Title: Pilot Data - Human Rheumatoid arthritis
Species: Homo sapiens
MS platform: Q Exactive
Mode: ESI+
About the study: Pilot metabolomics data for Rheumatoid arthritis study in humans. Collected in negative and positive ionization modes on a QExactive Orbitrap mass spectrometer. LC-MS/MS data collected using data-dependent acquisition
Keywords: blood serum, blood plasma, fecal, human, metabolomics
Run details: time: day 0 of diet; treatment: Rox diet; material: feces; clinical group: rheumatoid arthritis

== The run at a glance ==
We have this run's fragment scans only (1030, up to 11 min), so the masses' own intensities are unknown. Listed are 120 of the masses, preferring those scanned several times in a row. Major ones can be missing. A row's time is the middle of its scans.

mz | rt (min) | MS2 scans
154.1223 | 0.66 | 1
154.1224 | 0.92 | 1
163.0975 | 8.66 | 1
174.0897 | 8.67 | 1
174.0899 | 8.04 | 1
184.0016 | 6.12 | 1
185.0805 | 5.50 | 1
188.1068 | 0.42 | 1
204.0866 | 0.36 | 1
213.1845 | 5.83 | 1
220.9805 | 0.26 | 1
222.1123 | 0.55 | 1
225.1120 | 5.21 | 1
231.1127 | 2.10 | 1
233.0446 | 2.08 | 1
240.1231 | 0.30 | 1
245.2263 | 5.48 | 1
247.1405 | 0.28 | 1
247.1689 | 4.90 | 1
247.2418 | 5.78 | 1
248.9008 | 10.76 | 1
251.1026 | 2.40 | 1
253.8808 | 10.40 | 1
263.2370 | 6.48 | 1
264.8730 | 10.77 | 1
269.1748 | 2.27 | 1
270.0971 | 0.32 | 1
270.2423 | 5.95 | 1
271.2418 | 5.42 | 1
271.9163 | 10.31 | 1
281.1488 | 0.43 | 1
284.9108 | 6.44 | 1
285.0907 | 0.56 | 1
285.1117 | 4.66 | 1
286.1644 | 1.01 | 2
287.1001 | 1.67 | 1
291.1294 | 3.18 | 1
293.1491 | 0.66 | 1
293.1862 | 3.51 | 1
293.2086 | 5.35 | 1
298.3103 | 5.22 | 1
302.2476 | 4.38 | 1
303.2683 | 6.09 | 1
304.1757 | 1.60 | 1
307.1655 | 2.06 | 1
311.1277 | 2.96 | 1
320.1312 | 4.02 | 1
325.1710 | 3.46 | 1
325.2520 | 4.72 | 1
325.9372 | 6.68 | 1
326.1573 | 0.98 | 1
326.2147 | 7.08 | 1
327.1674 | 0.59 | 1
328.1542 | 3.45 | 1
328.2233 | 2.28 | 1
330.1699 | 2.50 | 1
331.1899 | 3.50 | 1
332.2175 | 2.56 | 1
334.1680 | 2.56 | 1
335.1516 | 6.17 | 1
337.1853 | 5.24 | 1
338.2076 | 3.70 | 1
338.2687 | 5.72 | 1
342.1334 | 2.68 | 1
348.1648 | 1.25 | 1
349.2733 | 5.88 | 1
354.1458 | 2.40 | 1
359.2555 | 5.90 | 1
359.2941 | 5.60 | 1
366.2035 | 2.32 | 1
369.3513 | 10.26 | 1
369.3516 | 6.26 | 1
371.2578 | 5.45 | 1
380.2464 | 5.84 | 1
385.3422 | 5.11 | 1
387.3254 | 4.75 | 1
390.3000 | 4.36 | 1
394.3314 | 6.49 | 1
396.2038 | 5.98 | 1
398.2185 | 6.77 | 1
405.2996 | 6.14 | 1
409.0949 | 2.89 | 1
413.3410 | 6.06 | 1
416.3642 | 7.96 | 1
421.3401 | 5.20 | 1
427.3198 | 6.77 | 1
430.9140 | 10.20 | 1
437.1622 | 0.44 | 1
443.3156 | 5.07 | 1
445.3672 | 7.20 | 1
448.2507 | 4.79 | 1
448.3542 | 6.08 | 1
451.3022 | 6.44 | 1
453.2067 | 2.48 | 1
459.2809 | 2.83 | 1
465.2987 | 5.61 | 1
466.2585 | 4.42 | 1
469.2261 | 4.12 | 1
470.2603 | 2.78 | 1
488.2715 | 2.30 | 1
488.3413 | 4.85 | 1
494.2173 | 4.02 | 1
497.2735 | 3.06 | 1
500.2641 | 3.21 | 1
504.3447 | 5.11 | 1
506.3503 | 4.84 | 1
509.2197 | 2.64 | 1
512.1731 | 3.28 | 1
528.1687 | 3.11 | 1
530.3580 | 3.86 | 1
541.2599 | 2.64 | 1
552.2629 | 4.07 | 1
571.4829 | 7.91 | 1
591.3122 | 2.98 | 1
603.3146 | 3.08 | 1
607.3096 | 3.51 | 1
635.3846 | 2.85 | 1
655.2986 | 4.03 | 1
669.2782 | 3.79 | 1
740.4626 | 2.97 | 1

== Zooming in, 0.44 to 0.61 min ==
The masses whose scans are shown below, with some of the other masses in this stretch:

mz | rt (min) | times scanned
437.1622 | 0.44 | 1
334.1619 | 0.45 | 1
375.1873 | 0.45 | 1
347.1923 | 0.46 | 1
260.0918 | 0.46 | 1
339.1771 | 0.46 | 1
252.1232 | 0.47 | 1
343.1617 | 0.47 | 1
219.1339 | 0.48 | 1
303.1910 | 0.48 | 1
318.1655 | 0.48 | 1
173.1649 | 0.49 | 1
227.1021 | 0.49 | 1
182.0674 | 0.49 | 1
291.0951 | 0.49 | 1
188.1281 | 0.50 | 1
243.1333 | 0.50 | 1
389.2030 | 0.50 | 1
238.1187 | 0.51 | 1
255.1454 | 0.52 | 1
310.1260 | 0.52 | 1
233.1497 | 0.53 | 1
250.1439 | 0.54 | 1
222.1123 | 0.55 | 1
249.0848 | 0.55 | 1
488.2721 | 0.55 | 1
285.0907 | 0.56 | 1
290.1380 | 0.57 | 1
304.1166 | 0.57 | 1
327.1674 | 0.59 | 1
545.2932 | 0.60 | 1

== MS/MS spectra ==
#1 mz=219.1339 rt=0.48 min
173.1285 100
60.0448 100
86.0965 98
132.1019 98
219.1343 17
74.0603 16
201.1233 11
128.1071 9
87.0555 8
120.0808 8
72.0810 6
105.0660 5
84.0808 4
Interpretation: Level 2: Serylleucine | C9H18N2O4 | [M+H]+ | CC(C)CC(NC(=O)C(N)CO)C(=O)O Ambiguous: Ser-Ile (CCC(C)C(NC(=O)C(N)CO)C(=O)O) fits too. Belongs to Carboxylic acids and derivatives.
Annotated peaks: 219.1343: C9H19N2O4+ precursor; 201.1233: C9H17N2O3+ (loss of H2O); 173.1285: C8H17N2O2+ (loss of CH2O2); 132.1019: C6H14NO2+ (loss of C3H5NO2); 128.1071: C7H14NO+ (loss of C2H5NO3); 105.0660: C3H9N2O2+; 87.0555: C3H7N2O+; 86.0965: C5H12N+; 84.0808: C5H10N+; 74.0603: C3H8NO+; 72.0810: C4H10N+; 60.0448: C2H6NO+

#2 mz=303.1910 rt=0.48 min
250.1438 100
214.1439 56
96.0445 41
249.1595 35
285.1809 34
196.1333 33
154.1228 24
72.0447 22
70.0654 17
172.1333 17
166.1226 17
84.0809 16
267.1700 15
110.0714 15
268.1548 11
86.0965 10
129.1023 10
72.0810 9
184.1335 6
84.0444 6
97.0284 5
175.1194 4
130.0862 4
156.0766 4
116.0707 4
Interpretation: Ion formula C14H27N2O5+; adduct and structure open.
Annotated peaks: 285.1809: C14H25N2O4+ (loss of H2O); 268.1548: C14H22NO4+ (loss of H2O + NH3); 267.1700: C14H23N2O3+ (loss of 2 H2O); 250.1438: C14H20NO3+ (loss of 2 H2O + NH3); 249.1595: C14H21N2O2+ (loss of 3 H2O); 214.1439: C11H20NO3+ (loss of C3H7NO2); 196.1333: C11H18NO2+; 184.1335: C10H18NO2+; 172.1333: C9H18NO2+; 166.1226: C10H16NO+; 154.1228: C9H16NO+; 130.0862: C6H12NO2+; 129.1023: C6H13N2O+; 116.0707: C5H10NO2+; 97.0284: C5H5O2+; 96.0445: C5H6NO+; 86.0965: C5H12N+; 84.0809: C5H10N+; 84.0444: C4H6NO+; 72.0810: C4H10N+; 72.0447: C3H6NO+; 70.0654: C4H8N+

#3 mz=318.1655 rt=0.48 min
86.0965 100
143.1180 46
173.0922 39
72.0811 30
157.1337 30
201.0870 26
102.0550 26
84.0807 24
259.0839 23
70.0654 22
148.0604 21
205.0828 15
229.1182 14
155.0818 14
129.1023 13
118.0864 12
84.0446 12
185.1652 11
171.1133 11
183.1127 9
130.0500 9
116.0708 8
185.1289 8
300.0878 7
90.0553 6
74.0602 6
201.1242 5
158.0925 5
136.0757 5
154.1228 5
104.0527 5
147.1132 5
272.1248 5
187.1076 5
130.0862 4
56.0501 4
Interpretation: C13H24N3O6+; most likely C13H23N3O6 as [M+H]+. No structure assigned.
Annotated peaks: 272.1248: C11H18N3O5+ (loss of C2H6O); 229.1182: C10H17N2O4+ (loss of C3H7NO2); 205.0828: C7H13N2O5+; 201.1242: C9H17N2O3+; 201.0870: C8H13N2O4+; 187.1076: C8H15N2O3+; 185.1652: C10H21N2O+; 185.1289: C9H17N2O2+; 183.1127: C9H15N2O2+; 173.0922: C7H13N2O3+; 171.1133: C8H15N2O2+; 158.0925: C6H12N3O2+; 157.1337: C8H17N2O+; 155.0818: C7H11N2O2+; 154.1228: C9H16NO+; 148.0604: C5H10NO4+; 147.1132: C6H15N2O2+; 143.1180: C7H15N2O+; 136.0757: C8H10NO+; 130.0862: C6H12NO2+; 130.0500: C5H8NO3+; 129.1023: C6H13N2O+; 118.0864: C5H12NO2+; 116.0708: C5H10NO2+; 102.0550: C4H8NO2+; 90.0553: C3H8NO2+; 86.0965: C5H12N+; 84.0807: C5H10N+; 84.0446: C4H6NO+; 74.0602: C3H8NO+; 72.0811: C4H10N+; 70.0654: C4H8N+; 56.0501: C3H6N+

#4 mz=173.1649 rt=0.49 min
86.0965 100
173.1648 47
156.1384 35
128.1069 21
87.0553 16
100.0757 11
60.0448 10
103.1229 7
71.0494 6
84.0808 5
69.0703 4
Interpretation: C9H21N2O+; most likely C9H20N2O as [M+H]+. No structure assigned. Likely class: Carboximidic acids and derivatives.
Candidates for C9H20N2O [M+H]+, with the chance of each: 11% N-(5-aminopentyl)butanamide, CCCC(=O)NCCCCCN (in silico); 5% N-(5-aminopentyl)-2-methylpropanamide, CC(C)C(=O)NCCCCCN; 84% other
Annotated peaks: 173.1648: C9H21N2O+ precursor; 156.1384: C9H18NO+ (loss of NH3); 128.1069: C7H14NO+ (loss of C2H7N); 103.1229: C5H15N2+ (loss of C4H6O); 100.0757: C5H10NO+ (loss of C4H11N); 87.0553: C3H7N2O+ (loss of C6H14); 86.0965: C5H12N+ (loss of C4H9NO); 84.0808: C5H10N+ (loss of C4H11NO); 71.0494: C4H7O+; 69.0703: C5H9+; 60.0448: C2H6NO+

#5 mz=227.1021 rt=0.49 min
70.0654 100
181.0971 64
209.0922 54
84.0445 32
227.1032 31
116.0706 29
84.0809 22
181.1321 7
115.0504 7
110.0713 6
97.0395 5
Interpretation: PyroGlu-Pro, C10H14N2O4, [M+H]+, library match (level 2). SMILES O=C1CCC(C(=O)N2CCCC2C(=O)O)N1. Compound class: Organic acids and derivatives / Carboxylic acids and derivatives.
Annotated peaks: 227.1032: C10H15N2O4+ precursor; 209.0922: C10H13N2O3+ (loss of H2O); 181.0971: C9H13N2O2+ (loss of CH2O2); 116.0706: C5H10NO2+; 84.0809: C5H10N+; 84.0445: C4H6NO+ (piece *C1CCC(=O)N1); 70.0654: C4H8N+ pyrrolinium (proline/pyrrolidine immonium)

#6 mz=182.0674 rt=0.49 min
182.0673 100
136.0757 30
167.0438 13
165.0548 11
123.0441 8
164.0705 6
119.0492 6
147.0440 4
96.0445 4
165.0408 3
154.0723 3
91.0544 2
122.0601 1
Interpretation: C6H8N5O2+; most likely C6H7N5O2 as [M+H]+. No structure assigned.

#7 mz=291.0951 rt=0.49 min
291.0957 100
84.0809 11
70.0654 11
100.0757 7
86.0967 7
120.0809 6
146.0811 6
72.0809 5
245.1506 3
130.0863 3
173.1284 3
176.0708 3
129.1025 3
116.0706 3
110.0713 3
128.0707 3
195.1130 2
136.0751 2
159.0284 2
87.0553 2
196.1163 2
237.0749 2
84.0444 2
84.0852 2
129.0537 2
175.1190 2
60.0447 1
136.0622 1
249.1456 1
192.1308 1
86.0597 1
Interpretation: Ion formula probably C12H16N2NaO5+.
Annotated peaks: 291.0957: C12H16N2NaO5+ precursor; 237.0749: C12H13O5+ (loss of H3N2Na); 195.1130: C10H15N2O2+ (loss of C2HNaO3); 176.0708: C10H10NO2+; 159.0284: C6H7O5+; 146.0811: C6H12NO3+; 136.0751: C8H10NO+; 136.0622: C7H8N2O+•; 130.0863: C6H12NO2+; 129.1025: C6H13N2O+; 129.0537: C6H9O3+; 128.0707: C6H10NO2+; 120.0809: C8H10N+; 116.0706: C5H10NO2+; 100.0757: C5H10NO+; 87.0553: C3H7N2O+; 86.0967: C5H12N+; 86.0597: C4H8NO+; 84.0809: C5H10N+; 84.0444: C4H6NO+; 72.0809: C4H10N+; 70.0654: C4H8N+; 60.0447: C2H6NO+

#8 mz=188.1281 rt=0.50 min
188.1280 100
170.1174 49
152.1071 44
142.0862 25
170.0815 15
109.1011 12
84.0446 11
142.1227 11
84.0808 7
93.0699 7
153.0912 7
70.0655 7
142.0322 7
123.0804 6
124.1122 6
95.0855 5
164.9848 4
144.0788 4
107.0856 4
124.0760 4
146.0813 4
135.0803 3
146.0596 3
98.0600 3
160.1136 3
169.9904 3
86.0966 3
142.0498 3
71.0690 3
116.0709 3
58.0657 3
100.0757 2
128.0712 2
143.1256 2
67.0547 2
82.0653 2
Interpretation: C9H18NO3+; most likely C9H17NO3 as [M+H]+. No structure assigned.
Annotated peaks: 188.1280: C9H18NO3+ precursor; 170.1174: C9H16NO2+ (loss of H2O); 153.0912: C9H13O2+ (loss of H2O + NH3); 152.1071: C9H14NO+ (loss of 2 H2O); 146.0813: C6H12NO3+ (loss of C3H6); 142.1227: C8H16NO+ (loss of CH2O2); 142.0862: C7H12NO2+ (loss of C2H6O); 135.0803: C9H11O+ (loss of 2 H2O + NH3); 128.0712: C6H10NO2+ (loss of C3H8O); 124.1122: C8H14N+ (loss of CH2O2 + H2O); 124.0760: C7H10NO+; 123.0804: C8H11O+; 116.0709: C5H10NO2+ (loss of C4H8O); 109.1011: C8H13+ (loss of CH5NO3); 107.0856: C8H11+; 100.0757: C5H10NO+ (loss of C4H8O2); 98.0600: C5H8NO+ (loss of C4H10O2); 95.0855: C7H11+ (loss of C2H7NO3); 93.0699: C7H9+; 86.0966: C5H12N+; 84.0808: C5H10N+; 84.0446: C4H6NO+; 82.0653: C5H8N+; 70.0655: C4H8N+; 67.0547: C5H7+; 58.0657: C3H8N+

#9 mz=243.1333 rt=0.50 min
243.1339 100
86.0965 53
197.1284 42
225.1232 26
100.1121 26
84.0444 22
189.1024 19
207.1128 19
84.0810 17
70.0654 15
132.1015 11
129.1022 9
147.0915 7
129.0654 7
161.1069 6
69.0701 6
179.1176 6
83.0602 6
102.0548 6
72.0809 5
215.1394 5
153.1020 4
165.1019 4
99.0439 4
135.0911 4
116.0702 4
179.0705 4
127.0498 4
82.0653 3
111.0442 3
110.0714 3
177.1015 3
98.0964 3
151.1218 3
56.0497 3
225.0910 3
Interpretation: Ion formula C11H19N2O4+; adduct and structure open.
Annotated peaks: 243.1339: C11H19N2O4+ precursor; 225.1232: C11H17N2O3+ (loss of H2O); 215.1394: C10H19N2O3+ (loss of CO); 207.1128: C11H15N2O2+ (loss of 2 H2O); 197.1284: C10H17N2O2+ (loss of CH2O2); 189.1024: C11H13N2O+ (loss of 3 H2O); 179.1176: C10H15N2O+ (loss of CH2O2 + H2O); 179.0705: C10H11O3+; 177.1015: C10H13N2O+; 165.1019: C9H13N2O+ (loss of C2H6O3); 161.1069: C10H13N2+; 153.1020: C8H13N2O+ (loss of C3H6O3); 147.0915: C9H11N2+; 135.0911: C8H11N2+; 132.1015: C6H14NO2+; 129.1022: C6H13N2O+; 129.0654: C5H9N2O2+; 127.0498: C5H7N2O2+; 116.0702: C5H10NO2+; 111.0442: C6H7O2+; 102.0548: C4H8NO2+; 100.1121: C6H14N+; 99.0439: C5H7O2+; 98.0964: C6H12N+; 86.0965: C5H12N+; 84.0810: C5H10N+; 84.0444: C4H6NO+; 83.0602: C4H7N2+; 82.0653: C5H8N+; 72.0809: C4H10N+; 70.0654: C4H8N+; 69.0701: C5H9+; 56.0497: C3H6N+

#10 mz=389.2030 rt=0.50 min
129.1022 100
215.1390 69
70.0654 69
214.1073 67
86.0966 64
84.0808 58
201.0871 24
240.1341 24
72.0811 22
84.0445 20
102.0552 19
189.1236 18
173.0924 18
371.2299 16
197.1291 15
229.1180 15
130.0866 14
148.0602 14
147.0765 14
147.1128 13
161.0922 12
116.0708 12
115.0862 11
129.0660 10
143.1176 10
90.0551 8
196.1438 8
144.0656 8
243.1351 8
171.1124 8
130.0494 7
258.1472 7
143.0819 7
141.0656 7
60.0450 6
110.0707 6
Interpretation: C16H29N4O7+; most likely C16H28N4O7 as [M+H]+. No structure assigned.
Annotated peaks: 240.1341: C11H18N3O3+; 229.1180: C10H17N2O4+; 215.1390: C10H19N2O3+; 214.1073: C10H16NO4+; 201.0871: C8H13N2O4+; 197.1291: C10H17N2O2+; 196.1438: C10H18N3O+; 189.1236: C8H17N2O3+; 173.0924: C7H13N2O3+; 171.1124: C8H15N2O2+; 161.0922: C6H13N2O3+; 148.0602: C5H10NO4+; 147.1128: C6H15N2O2+; 147.0765: C5H11N2O3+; 144.0656: C6H10NO3+; 143.1176: C7H15N2O+; 143.0819: C6H11N2O2+; 141.0656: C6H9N2O2+; 130.0866: C6H12NO2+; 130.0494: C5H8NO3+; 129.1022: C6H13N2O+; 129.0660: C5H9N2O2+; 116.0708: C5H10NO2+; 115.0862: C5H11N2O+; 110.0707: C5H8N3+; 102.0552: C4H8NO2+; 90.0551: C3H8NO2+; 86.0966: C5H12N+; 84.0808: C5H10N+; 84.0445: C4H6NO+; 72.0811: C4H10N+; 70.0654: C4H8N+; 60.0450: C2H6NO+

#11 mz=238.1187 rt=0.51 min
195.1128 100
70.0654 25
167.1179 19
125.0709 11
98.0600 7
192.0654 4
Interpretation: Ion formula C11H16N3O3+; adduct and structure open.
Annotated peaks: 195.1128: C10H15N2O2+ (loss of HNCO); 192.0654: C10H10NO3+ (loss of CH6N2); 167.1179: C9H15N2O+ (loss of C2HNO2); 125.0709: C6H9N2O+; 98.0600: C5H8NO+; 70.0654: C4H8N+

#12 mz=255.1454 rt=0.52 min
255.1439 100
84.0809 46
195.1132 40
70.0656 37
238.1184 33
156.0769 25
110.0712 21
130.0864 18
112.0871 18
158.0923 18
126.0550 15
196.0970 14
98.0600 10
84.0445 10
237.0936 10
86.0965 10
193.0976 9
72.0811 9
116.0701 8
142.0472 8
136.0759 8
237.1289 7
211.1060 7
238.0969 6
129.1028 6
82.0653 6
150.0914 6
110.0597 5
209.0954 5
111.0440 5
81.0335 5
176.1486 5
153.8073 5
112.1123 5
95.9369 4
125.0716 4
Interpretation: Ion formula probably C11H19N4O3+. This ion alone may not settle the call.
Annotated peaks: 255.1439: C11H19N4O3+ precursor; 238.1184: C11H16N3O3+ (loss of NH3); 196.0970: C10H14NO3+ (loss of CH5N3); 195.1132: C10H15N2O2+ (loss of CH4N2O); 193.0976: C10H13N2O2+ (loss of CH6N2O); 158.0923: C6H12N3O2+ (loss of C5H7NO); 156.0769: C6H10N3O2+ (loss of C5H9NO); 150.0914: C9H12NO+; 136.0759: C8H10NO+; 130.0864: C6H12NO2+; 129.1028: C6H13N2O+; 126.0550: C6H8NO2+; 125.0716: C6H9N2O+; 116.0701: C5H10NO2+; 112.1123: C7H14N+; 112.0871: C5H10N3+; 111.0440: C6H7O2+; 110.0712: C5H8N3+; 110.0597: C6H8NO+; 98.0600: C5H8NO+; 86.0965: C5H12N+; 84.0809: C5H10N+; 84.0445: C4H6NO+; 82.0653: C5H8N+; 81.0335: C5H5O+; 72.0811: C4H10N+; 70.0656: C4H8N+

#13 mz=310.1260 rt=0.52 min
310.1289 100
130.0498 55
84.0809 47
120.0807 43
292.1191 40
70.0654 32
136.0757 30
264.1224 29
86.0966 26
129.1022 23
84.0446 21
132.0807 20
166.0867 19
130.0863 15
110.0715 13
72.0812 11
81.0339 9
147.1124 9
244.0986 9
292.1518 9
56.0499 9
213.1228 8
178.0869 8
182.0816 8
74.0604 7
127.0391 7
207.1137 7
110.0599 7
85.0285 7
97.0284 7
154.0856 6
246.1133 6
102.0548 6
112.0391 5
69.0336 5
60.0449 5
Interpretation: Ion formula probably C15H20NO6+.
Annotated peaks: 310.1289: C15H20NO6+ precursor; 264.1224: C14H18NO4+ (loss of CH2O2); 246.1133: C14H16NO3+ (loss of CH2O2 + H2O); 182.0816: C9H12NO3+; 178.0869: C10H12NO2+; 166.0867: C9H12NO2+; 154.0856: C8H12NO2+; 136.0757: C8H10NO+; 132.0807: C9H10N+; 130.0863: C6H12NO2+; 130.0498: C5H8NO3+; 127.0391: C6H7O3+; 120.0807: C8H10N+; 112.0391: C5H6NO2+; 110.0599: C6H8NO+; 102.0548: C4H8NO2+; 97.0284: C5H5O2+; 86.0966: C5H12N+; 85.0285: C4H5O2+; 84.0809: C5H10N+; 84.0446: C4H6NO+; 81.0339: C5H5O+; 74.0604: C3H8NO+; 72.0812: C4H10N+; 70.0654: C4H8N+; 69.0336: C4H5O+; 60.0449: C2H6NO+; 56.0499: C3H6N+

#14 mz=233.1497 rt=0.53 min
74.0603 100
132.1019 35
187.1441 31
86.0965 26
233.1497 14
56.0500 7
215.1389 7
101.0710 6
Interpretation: C10H21N2O4+; most likely C10H20N2O4 as [M+H]+. No structure assigned. Likely class: Carboxylic acids and derivatives.
Annotated peaks: 233.1497: C10H21N2O4+ precursor; 215.1389: C10H19N2O3+ (loss of H2O); 187.1441: C9H19N2O2+ (loss of CH2O2); 132.1019: C6H14NO2+; 101.0710: C4H9N2O+; 86.0965: C5H12N+; 74.0603: C3H8NO+; 56.0500: C3H6N+

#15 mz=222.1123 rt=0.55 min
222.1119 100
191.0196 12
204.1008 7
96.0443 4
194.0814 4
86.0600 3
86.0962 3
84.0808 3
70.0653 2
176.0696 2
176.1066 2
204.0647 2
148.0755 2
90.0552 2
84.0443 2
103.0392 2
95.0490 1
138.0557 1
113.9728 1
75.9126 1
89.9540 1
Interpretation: Ion formula C12H16NO3+; adduct and structure open.
Annotated peaks: 222.1119: C12H16NO3+ precursor; 194.0814: C10H12NO3+ (loss of C2H4); 176.1066: C11H14NO+ (loss of CH2O2); 176.0696: C10H10NO2+ (loss of C2H6O); 148.0755: C9H10NO+ (loss of C3H6O2); 138.0557: C7H8NO2+ (loss of C5H8O); 103.0392: C4H7O3+; 96.0443: C5H6NO+; 95.0490: C6H7O+; 90.0552: C3H8NO2+; 86.0962: C5H12N+; 86.0600: C4H8NO+; 84.0808: C5H10N+; 84.0443: C4H6NO+; 70.0653: C4H8N+

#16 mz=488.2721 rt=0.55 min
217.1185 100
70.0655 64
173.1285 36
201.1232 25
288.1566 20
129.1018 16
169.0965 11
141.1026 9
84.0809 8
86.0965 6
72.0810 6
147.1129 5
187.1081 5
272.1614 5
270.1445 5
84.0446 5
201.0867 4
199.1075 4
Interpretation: C21H38N5O8+; most likely C21H37N5O8 as [M+H]+. No structure assigned. Likely class: Polypeptides.
Annotated peaks: 270.1445: C12H20N3O4+; 217.1185: C9H17N2O4+; 201.1232: C9H17N2O3+; 201.0867: C8H13N2O4+; 199.1075: C9H15N2O3+; 187.1081: C8H15N2O3+; 173.1285: C8H17N2O2+; 169.0965: C8H13N2O2+; 147.1129: C6H15N2O2+; 141.1026: C7H13N2O+; 129.1018: C6H13N2O+; 86.0965: C5H12N+; 84.0809: C5H10N+; 84.0446: C4H6NO+; 72.0810: C4H10N+; 70.0655: C4H8N+

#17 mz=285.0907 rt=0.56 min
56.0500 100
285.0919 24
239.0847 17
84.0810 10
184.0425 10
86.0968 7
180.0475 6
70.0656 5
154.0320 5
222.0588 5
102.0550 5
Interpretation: C12H17N2O4S+; most likely C12H16N2O4S as [M+H]+. No structure assigned. Likely class: Carboxylic acids and derivatives.
Candidates for C12H16N2O4S [M+H]+, with the chance of each: 22% CC(=O)Nc1ccc(O)c(SCCC(N)C(=O)O)c1 (in silico); 78% other
Annotated peaks: 285.0919: C12H17N2O4S+ precursor; 239.0847: C11H15N2O2S+ (loss of CH2O2); 222.0588: C11H12NO2S+ (loss of CH5NO2); 184.0425: C8H10NO2S+; 180.0475: C9H10NOS+; 154.0320: C7H8NOS+; 102.0550: C4H8NO2+; 86.0968: C5H12N+; 84.0810: C5H10N+; 70.0656: C4H8N+; 56.0500: C3H6N+

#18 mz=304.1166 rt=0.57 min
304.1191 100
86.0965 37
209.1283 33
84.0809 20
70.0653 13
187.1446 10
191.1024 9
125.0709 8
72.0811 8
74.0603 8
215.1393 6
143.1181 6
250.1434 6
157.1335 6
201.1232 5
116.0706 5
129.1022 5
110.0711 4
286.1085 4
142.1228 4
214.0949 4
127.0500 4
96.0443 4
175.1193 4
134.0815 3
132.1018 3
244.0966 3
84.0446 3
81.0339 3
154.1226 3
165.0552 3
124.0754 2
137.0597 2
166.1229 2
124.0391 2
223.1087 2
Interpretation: By mass alone: 166.1229 C10H16NO+, 157.1335 C8H17N2O+, 154.1226 C9H16NO+, 143.1181 C7H15N2O+, 142.1228 C8H16NO+, 134.0815 C5H12NO3+, 132.1018 C6H14NO2+, 129.1022 C6H13N2O+, 127.0500 C5H7N2O2+, 125.0709 C6H9N2O+, 124.0754 C7H10NO+, 124.0391 C6H6NO2+, 116.0706 C5H10NO2+, 110.0711 C5H8N3+, 96.0443 C5H6NO+, 86.0965 C5H12N+, 84.0809 C5H10N+, 84.0446 C4H6NO+, 81.0339 C5H5O+, 74.0603 C3H8NO+, 72.0811 C4H10N+, 70.0653 C4H8N+.

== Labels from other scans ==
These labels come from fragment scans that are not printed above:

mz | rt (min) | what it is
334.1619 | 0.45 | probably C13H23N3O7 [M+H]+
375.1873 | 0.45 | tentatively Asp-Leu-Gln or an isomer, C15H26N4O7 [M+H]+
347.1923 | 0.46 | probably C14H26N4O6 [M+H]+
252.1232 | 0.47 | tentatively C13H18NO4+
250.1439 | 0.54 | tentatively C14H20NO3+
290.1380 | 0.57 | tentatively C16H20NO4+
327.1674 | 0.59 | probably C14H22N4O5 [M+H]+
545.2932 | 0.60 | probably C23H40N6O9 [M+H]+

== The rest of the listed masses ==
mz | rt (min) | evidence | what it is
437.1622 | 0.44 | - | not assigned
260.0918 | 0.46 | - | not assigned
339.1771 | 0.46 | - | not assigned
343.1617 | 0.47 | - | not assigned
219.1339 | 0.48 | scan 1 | putatively Serylleucine or an isomer, C9H18N2O4 [M+H]+
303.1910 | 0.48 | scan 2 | C14H27N2O5+
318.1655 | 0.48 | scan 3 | probably C13H23N3O6 [M+H]+
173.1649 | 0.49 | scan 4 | probably C9H20N2O [M+H]+
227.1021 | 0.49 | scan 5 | putatively PyroGlu-Pro, C10H14N2O4 [M+H]+
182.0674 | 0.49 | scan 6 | probably C6H7N5O2 [M+H]+
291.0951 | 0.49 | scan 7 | tentatively C12H16N2NaO5+
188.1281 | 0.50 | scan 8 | probably C9H17NO3 [M+H]+
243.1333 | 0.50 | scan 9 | C11H19N2O4+
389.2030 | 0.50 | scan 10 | probably C16H28N4O7 [M+H]+
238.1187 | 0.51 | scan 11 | C11H16N3O3+
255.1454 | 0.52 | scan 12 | tentatively C11H19N4O3+
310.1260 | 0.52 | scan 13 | tentatively C15H20NO6+
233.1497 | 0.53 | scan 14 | probably C10H20N2O4 [M+H]+
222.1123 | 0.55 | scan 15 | C12H16NO3+
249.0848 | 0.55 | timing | probably [M+Na]+ of the molecule that gives 227.1021 (putatively PyroGlu-Pro)
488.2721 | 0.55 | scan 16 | probably C21H37N5O8 [M+H]+
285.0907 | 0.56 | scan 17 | probably C12H16N2O4S [M+H]+
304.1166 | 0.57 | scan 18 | not assigned

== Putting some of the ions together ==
- At 0.49 min, 2 masses probably come from one molecule, putatively PyroGlu-Pro (C10H14N2O4): 227.1021 [M+H]+ and 249.0848 [M+Na]+.